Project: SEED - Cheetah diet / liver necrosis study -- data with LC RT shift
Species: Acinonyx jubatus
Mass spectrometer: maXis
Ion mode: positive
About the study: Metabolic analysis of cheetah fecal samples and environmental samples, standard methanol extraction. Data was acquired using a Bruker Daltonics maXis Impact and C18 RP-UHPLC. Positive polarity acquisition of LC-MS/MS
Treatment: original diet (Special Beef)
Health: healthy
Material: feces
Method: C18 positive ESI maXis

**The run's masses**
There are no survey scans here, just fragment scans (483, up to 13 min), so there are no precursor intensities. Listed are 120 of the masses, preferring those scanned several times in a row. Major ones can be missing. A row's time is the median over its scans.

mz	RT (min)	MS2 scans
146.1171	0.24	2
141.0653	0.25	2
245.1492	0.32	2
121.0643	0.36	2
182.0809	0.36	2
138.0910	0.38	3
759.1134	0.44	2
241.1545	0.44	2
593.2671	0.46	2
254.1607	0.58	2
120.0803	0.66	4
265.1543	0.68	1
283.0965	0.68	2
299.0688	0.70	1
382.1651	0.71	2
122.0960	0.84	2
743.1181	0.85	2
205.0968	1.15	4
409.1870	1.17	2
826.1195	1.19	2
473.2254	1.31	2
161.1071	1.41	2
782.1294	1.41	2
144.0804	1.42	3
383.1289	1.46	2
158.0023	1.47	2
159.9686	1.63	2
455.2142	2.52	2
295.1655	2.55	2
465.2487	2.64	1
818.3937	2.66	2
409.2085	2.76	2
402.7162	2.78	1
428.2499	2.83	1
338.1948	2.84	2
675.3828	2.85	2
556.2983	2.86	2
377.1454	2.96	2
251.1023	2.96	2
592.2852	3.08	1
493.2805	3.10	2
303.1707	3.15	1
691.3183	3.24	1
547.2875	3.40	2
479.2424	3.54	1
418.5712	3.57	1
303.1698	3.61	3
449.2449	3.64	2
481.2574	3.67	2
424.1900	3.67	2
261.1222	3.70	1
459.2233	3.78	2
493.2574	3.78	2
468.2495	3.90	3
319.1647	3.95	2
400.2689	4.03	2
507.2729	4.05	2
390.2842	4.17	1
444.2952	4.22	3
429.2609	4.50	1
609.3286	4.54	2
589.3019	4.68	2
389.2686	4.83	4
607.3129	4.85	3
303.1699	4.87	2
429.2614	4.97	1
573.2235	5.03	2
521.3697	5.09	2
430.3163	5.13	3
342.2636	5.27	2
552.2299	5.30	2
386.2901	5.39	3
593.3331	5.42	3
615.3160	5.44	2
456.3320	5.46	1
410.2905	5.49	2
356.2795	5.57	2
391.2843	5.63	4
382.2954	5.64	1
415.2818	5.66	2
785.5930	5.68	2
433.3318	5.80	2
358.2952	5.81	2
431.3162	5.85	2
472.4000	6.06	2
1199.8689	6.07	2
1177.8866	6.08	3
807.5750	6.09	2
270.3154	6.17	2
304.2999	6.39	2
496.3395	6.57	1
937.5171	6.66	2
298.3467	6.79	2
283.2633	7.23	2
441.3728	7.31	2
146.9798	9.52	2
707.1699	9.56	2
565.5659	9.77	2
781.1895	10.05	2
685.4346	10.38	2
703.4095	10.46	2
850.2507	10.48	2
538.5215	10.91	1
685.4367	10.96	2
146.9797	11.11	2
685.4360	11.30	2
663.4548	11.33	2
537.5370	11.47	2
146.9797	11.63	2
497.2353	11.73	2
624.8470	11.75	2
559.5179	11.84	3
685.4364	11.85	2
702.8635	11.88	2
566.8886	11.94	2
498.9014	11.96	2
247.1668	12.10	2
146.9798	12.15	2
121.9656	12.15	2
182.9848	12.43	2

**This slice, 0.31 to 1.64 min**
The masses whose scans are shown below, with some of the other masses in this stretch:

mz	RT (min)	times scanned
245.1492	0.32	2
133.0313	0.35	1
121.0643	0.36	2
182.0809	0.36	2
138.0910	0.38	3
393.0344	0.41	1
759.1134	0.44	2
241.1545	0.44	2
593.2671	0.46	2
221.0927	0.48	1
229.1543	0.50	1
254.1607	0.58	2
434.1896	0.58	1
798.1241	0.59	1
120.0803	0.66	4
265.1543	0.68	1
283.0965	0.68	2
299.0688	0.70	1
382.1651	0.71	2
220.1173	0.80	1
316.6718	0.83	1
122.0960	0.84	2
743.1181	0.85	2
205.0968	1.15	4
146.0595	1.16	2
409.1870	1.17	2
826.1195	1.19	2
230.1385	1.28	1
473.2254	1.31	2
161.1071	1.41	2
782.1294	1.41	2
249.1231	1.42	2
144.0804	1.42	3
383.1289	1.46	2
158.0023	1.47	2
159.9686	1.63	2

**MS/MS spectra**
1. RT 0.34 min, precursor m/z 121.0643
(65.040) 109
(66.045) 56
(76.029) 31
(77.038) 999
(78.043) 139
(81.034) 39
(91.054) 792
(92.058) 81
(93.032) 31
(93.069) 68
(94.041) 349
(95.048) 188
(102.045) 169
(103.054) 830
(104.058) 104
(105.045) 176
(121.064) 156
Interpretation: Ion formula C8H9O+; adduct and structure open. Estimated probability 1.00.
Peak assignments: 77.038 = C6H5+ | 91.054 = C7H7+ | 93.069 = C7H9+ | 94.041 = C6H6O+• | 95.048 = C6H7O+ | 103.054 = C8H7+ | 121.064 = precursor

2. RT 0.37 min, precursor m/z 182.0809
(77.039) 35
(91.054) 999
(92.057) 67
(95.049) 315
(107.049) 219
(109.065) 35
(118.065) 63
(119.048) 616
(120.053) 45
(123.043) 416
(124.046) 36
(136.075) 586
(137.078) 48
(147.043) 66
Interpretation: Putatively Tyrosine (C9H11NO3, [M+H]+): NC(Cc1ccc(O)cc1)C(=O)O.
Peak assignments: 77.039 = C6H5+ phenyl | 91.054 = C7H7+ benzyl/tropylium | 95.049 = C6H7O+ from *c1ccc(O)cc1 | 107.049 = C7H7O+ hydroxybenzyl | 109.065 = C7H9O+ from *Cc1ccc(O)cc1 | 118.065 = C8H8N+ | 119.048 = C8H7O+ | 123.043 = C7H7O2+ | 136.075 = C8H10NO+ tyrosine immonium | 147.043 = C9H7O2+

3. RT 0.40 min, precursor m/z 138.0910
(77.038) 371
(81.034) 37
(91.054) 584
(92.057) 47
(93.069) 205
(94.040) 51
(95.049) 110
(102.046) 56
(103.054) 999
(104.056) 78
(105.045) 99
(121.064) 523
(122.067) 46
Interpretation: Tyramine, C8H11NO, [M+H]+, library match (level 2). SMILES c1cc(CCN)ccc1O. Compound class: Benzenoids > Benzene and substituted derivatives.
Peak assignments: 77.038 = C6H5+ phenyl | 91.054 = C7H7+ benzyl/tropylium | 93.069 = C7H9+ | 95.049 = C6H7O+ | 103.054 = C8H7+ | 121.064 = C8H9O+

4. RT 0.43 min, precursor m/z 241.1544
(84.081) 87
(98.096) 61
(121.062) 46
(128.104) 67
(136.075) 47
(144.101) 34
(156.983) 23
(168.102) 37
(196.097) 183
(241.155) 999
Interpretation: Ion formula C12H21N2O3+; adduct and structure open. Estimated probability 0.95.
Peak assignments: 84.081 = C5H10N+ | 98.096 = C6H12N+ | 136.075 = C8H10NO+ | 144.101 = C7H14NO2+ | 168.102 = C9H14NO2+ | 196.097 = C10H14NO3+ | 241.155 = precursor

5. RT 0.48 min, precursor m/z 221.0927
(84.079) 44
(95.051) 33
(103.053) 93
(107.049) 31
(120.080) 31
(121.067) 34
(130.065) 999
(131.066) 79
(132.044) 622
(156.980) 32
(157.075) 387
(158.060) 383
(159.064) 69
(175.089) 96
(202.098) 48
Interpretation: Likely formula C11H12N2O3 ([M+H]+, ion C11H13N2O3+). Estimated probability 0.97. Class: Indoles and derivatives.
Chance of each structure for C11H12N2O3 [M+H]+: Oxindolylalanine, NC(CC1C(=O)Nc2ccccc21)C(=O)O: 0.39 | 2-amino-3-(3-hydroxyindol-3-yl)propanoic acid, NC(CC1(O)C=Nc2ccccc21)C(=O)O: 0.05 | 2-(3-amino-2-oxo-3,4-dihydro-1H-quinolin-4-yl)acetic acid, NC1C(=O)Nc2ccccc2C1CC(=O)O: 0.04 | NC1CC2(O)C(O)c3ccccc3N2C1=O (in silico): 0.03 | not listed: 0.49
Peak assignments: 103.053 = C8H7+ | 130.065 = C9H8N+ | 132.044 = C8H6NO+ | 157.075 = C10H9N2+ | 158.060 = C10H8NO+

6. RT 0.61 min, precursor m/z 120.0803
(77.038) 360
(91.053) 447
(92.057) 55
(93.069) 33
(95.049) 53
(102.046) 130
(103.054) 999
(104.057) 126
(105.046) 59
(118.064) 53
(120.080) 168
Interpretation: Ion formula C8H10N+; adduct and structure open. Estimated probability 1.00.
Peak assignments: 77.038 = C6H5+ | 91.053 = C7H7+ | 102.046 = C8H6+• | 103.054 = C8H7+ | 120.080 = precursor

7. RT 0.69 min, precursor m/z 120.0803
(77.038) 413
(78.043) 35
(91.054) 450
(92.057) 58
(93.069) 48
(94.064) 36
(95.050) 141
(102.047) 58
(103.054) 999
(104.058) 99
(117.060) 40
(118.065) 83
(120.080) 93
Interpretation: Ion formula C8H10N+; adduct and structure open. Estimated probability 1.00.
Peak assignments: 77.038 = C6H5+ | 91.054 = C7H7+ | 93.069 = C7H9+ | 103.054 = C8H7+ | 120.080 = precursor

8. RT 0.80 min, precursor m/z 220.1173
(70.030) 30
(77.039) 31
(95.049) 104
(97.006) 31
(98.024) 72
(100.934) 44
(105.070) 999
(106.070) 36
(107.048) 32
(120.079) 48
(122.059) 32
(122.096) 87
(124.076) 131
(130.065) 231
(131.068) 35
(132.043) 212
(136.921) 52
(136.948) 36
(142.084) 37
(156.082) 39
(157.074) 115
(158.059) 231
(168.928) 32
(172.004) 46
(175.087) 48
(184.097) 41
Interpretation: Tentative composition C9H18NO5+. Estimated probability 0.74.
Chance of each structure for C9H17NO5 [M+H]+: pantothenic acid, CC(C)(CO)C(O)C(=O)NCCC(=O)O: 0.28 | CC(=O)NC1C(C)OC(CO)C(O)C1O: 0.06 | CC1(CO)CC(NC(=O)O)C(O)C1(C)O: 0.04 | not listed: 0.62
Peak assignments: 95.049 = C6H7O+ | 98.024 = C4H4NO2+ | 105.070 = C8H9+ | 122.096 = C8H12N+ | 124.076 = C7H10NO+ | 130.065 = C9H8N+ | 132.043 = C8H6NO+ | 184.097 = C9H14NO3+

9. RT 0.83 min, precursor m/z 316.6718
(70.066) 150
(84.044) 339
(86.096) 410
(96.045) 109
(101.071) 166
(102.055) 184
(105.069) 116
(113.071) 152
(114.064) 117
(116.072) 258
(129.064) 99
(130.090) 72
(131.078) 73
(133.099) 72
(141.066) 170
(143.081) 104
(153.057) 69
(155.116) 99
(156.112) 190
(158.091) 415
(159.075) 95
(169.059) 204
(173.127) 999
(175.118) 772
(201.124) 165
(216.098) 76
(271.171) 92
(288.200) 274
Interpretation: Low-mass fragments fit 113.071 C5H9N2O+, 105.069 C8H9+, 102.055 C4H8NO2+, 101.071 C4H9N2O+, 96.045 C5H6NO+, 86.096 C5H12N+, 84.044 C4H6NO+, 70.066 C4H8N+.

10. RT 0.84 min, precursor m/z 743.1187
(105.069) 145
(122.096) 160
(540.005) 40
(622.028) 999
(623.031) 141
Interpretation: Low-mass fragments fit 122.096 C8H12N+, 105.069 C8H9+.

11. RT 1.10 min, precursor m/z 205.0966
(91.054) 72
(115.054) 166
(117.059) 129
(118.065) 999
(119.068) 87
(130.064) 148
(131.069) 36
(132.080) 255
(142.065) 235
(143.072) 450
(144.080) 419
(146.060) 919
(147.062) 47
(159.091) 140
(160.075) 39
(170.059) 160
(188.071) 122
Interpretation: Neutral formula C11H12N2O2 ([M+H]+); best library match Tryptophan, SMILES NC(Cc1c[nH]c2ccccc12)C(=O)O. Belongs to Organoheterocyclic compounds / Indoles and derivatives.
Peak assignments: 91.054 = C7H7+ | 115.054 = C9H7+ | 118.065 = C8H8N+ from *c1c[nH]c2ccccc12 | 130.064 = C9H8N+ indolylmethyl (quinolinium) | 132.080 = C9H10N+ from *Cc1c[nH]c2ccccc12 | 142.065 = C10H8N+ | 143.072 = C10H9N+• | 144.080 = C10H10N+ | 146.060 = C9H8NO+ | 159.091 = C10H11N2+ tryptophan immonium | 170.059 = C11H8NO+ | 188.071 = C11H10NO2+

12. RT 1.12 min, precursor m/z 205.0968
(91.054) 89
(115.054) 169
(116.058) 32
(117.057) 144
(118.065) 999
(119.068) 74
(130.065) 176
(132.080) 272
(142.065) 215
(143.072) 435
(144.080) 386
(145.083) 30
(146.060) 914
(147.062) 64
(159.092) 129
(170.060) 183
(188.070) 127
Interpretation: Neutral formula C11H12N2O2 ([M+H]+); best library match Tryptophan, SMILES NC(Cc1c[nH]c2ccccc12)C(=O)O.
Peak assignments: 91.054 = C7H7+ | 115.054 = C9H7+ | 117.057 = C8H7N+• | 118.065 = C8H8N+ from *c1c[nH]c2ccccc12 | 130.065 = C9H8N+ indolylmethyl (quinolinium) | 132.080 = C9H10N+ from *Cc1c[nH]c2ccccc12 | 142.065 = C10H8N+ | 143.072 = C10H9N+• | 144.080 = C10H10N+ | 146.060 = C9H8NO+ | 159.092 = C10H11N2+ tryptophan immonium | 170.060 = C11H8NO+ | 188.070 = C11H10NO2+

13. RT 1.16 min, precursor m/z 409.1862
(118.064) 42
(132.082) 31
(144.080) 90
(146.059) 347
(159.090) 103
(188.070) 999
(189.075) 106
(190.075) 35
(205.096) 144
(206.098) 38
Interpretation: Appears at about the same time as scan 11, and together they fit one molecule, C11H12N2O2, as [M+H]+ there and [2M+H]+ here. That would make the ion C22H25N4O4+.
Peak assignments: 118.064 = C8H8N+ | 144.080 = C10H10N+ | 146.059 = C9H8NO+ | 188.070 = C11H10NO2+ | 205.096 = C11H13N2O2+

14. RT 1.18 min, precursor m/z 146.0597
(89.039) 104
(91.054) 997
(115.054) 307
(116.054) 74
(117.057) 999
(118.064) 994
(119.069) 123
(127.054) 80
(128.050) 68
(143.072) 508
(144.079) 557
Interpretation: Ion formula C9H8NO+; adduct and structure open. Estimated probability 1.00. Class: Indoles and derivatives. Possibly formed in the source.
Peak assignments: 89.039 = C7H5+ | 91.054 = C7H7+ | 117.057 = C8H7N+• | 118.064 = C8H8N+ | 128.050 = C9H6N+

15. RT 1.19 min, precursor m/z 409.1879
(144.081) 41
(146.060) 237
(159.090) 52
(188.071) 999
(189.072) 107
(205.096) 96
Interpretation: Appears at about the same time as scan 11, and the two masses fit one molecule, C11H12N2O2, as [M+H]+ there and [2M+H]+ here. That would make the ion C22H25N4O4+.
Peak assignments: 144.081 = C10H10N+ | 146.060 = C9H8NO+ | 159.090 = C10H11N2+ | 188.071 = C11H10NO2+ | 205.096 = C11H13N2O2+

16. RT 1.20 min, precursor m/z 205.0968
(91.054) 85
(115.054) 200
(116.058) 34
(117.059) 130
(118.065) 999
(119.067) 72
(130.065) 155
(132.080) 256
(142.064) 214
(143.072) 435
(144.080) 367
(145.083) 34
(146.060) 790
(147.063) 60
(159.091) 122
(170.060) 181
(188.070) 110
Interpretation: [M+H]+, C11H12N2O2, NC(Cc1c[nH]c2ccccc12)C(=O)O, Tryptophan [level 2]. (Organoheterocyclic compounds / Indoles and derivatives).
Peak assignments: 91.054 = C7H7+ | 115.054 = C9H7+ | 118.065 = C8H8N+ from *c1c[nH]c2ccccc12 | 130.065 = C9H8N+ indolylmethyl (quinolinium) | 132.080 = C9H10N+ from *Cc1c[nH]c2ccccc12 | 142.064 = C10H8N+ | 143.072 = C10H9N+• | 144.080 = C10H10N+ | 146.060 = C9H8NO+ | 159.091 = C10H11N2+ tryptophan immonium | 170.060 = C11H8NO+ | 188.070 = C11H10NO2+

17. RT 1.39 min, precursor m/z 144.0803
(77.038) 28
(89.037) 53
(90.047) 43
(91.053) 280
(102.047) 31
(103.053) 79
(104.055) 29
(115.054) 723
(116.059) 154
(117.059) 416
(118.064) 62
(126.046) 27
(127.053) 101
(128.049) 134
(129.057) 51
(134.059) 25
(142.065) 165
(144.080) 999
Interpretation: Ion formula C10H10N+; adduct and structure open. Estimated probability 1.00. Class: Indoles and derivatives.
Peak assignments: 91.053 = C7H7+ | 115.054 = C9H7+ | 127.053 = C10H7+ | 128.049 = C9H6N+ | 144.080 = precursor

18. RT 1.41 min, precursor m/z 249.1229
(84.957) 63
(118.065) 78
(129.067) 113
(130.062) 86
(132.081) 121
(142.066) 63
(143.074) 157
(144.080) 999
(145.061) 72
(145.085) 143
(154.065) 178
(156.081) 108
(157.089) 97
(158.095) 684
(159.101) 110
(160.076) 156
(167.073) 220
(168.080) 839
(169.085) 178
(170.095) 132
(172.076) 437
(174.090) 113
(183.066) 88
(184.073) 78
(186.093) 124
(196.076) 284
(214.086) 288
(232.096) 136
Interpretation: Likely formula C13H16N2O3 ([M+H]+, ion C13H17N2O3+). Estimated probability 0.82.
Chance of each structure for C13H16N2O3 [M+H]+: 2-amino-3-[2-(2-hydroxyethyl)-1H-indol-3-yl]propanoic acid, NC(Cc1c(CCO)[nH]c2ccccc12)C(=O)O: 0.26 | NC(CC12COCC1Nc1ccccc12)C(=O)O: 0.06 | NC(CC12CCOC1Nc1ccccc12)C(=O)O: 0.04 | NC(CC12OCCC1Nc1ccccc12)C(=O)O: 0.04 | not listed: 0.60
Peak assignments: 118.065 = C8H8N+ | 132.081 = C9H10N+ | 144.080 = C10H10N+ | 145.061 = C5H9N2O3+ | 154.065 = C11H8N+ | 156.081 = C11H10N+ | 158.095 = C11H12N+ | 167.073 = C12H9N+• | 168.080 = C12H10N+ | 172.076 = C11H10NO+ | 174.090 = C11H12NO+ | 196.076 = C13H10NO+ | 214.086 = C13H12NO2+ | 232.096 = C13H14NO3+

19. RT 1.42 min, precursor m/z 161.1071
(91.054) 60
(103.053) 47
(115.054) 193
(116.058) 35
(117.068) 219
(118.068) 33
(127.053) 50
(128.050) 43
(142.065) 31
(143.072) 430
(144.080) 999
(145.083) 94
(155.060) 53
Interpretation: [M+H]+ of C10H12N2, probably Tryptamine, NCCc1c[nH]c2ccccc12. Estimated probability 0.83. Class: Indoles and derivatives.
Chance of each structure for C10H12N2 [M+H]+: Tryptamine, NCCc1c[nH]c2ccccc12: 0.83 | not listed: 0.17
Peak assignments: 91.054 = C7H7+ | 103.053 = C8H7+ | 115.054 = C9H7+ | 143.072 = C10H9N+• | 144.080 = C10H10N+

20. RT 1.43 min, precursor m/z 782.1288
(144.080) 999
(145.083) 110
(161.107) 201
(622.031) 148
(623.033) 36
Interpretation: Low-mass fragments fit 161.107 C10H13N2+, 144.080 C10H10N+.

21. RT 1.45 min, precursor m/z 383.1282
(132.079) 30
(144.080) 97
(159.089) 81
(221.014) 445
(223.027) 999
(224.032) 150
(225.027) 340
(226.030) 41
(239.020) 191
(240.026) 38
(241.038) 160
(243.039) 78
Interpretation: Best formula C16H20FN4O4P as [M+H]+; not identified further.
Peak assignments: 144.080 = C10H10N+ | 223.027 = C6H9FN2O4P+ | 241.038 = C9H10N2O4P+

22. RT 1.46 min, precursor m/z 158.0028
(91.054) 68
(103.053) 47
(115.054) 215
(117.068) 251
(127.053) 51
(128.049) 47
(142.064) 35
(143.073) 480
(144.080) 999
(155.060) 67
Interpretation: No confident match or formula.

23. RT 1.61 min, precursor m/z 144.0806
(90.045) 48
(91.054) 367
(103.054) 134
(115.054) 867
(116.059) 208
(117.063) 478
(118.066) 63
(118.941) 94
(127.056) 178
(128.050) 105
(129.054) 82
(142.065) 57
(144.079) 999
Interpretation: Comes out with scan 19, and the two masses fit one molecule, C10H12N2, as [M+H]+ there and [M+H-NH3]+ here. That would make the ion C10H10N+.
Peak assignments: 91.054 = C7H7+ | 103.054 = C8H7+ | 115.054 = C9H7+ | 128.050 = C9H6N+ | 144.079 = precursor

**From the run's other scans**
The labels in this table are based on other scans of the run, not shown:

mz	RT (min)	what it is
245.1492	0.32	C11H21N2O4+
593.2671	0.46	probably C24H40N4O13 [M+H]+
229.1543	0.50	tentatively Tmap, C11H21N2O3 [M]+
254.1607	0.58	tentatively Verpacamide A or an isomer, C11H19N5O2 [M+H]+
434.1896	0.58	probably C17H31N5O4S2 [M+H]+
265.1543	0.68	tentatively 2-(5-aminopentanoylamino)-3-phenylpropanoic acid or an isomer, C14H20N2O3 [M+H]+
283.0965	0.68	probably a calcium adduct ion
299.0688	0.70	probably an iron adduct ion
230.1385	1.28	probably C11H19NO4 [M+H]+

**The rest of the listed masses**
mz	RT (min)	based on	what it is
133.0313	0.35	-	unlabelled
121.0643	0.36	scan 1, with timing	probably [M+H-NH3]+ of the molecule that gives 138.0910 (putatively Tyramine)
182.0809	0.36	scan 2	putatively Tyrosine, C9H11NO3 [M+H]+
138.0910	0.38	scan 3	putatively Tyramine, C8H11NO [M+H]+
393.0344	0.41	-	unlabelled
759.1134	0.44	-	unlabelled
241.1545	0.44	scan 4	C12H21N2O3+
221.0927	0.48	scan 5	probably C11H12N2O3 [M+H]+
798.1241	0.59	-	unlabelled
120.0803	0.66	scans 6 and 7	C8H10N+
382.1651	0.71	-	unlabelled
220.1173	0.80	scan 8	tentatively C9H18NO5+
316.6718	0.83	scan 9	unlabelled
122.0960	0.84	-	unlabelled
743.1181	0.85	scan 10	unlabelled
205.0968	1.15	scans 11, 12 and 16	putatively Tryptophan, C11H12N2O2 [M+H]+
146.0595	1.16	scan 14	C9H8NO+
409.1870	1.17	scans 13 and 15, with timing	probably [2M+H]+ of the molecule that gives 205.0968 (putatively Tryptophan)
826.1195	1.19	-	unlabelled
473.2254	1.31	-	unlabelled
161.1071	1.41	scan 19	likely Tryptamine, C10H12N2 [M+H]+
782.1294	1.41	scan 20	unlabelled
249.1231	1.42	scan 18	probably C13H16N2O3 [M+H]+
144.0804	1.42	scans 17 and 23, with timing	probably [M+H-NH3]+ of the molecule that gives 161.1071 (likely Tryptamine)
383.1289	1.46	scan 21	probably C16H20FN4O4P [M+H]+
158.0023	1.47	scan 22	unlabelled
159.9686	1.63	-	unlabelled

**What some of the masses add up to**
- At 0.38 min, 2 masses probably come from one molecule, putatively Tyramine (C8H11NO): 138.0910 [M+H]+ and 121.0643 [M+H-NH3]+.
- At 1.15 min, 2 masses probably come from one molecule, putatively Tryptophan (C11H12N2O2): 205.0968 [M+H]+ and 409.1870 [2M+H]+.
- At 1.41 min, 2 masses probably come from one molecule, likely Tryptamine (C10H12N2): 161.1071 [M+H]+ and 144.0804 [M+H-NH3]+.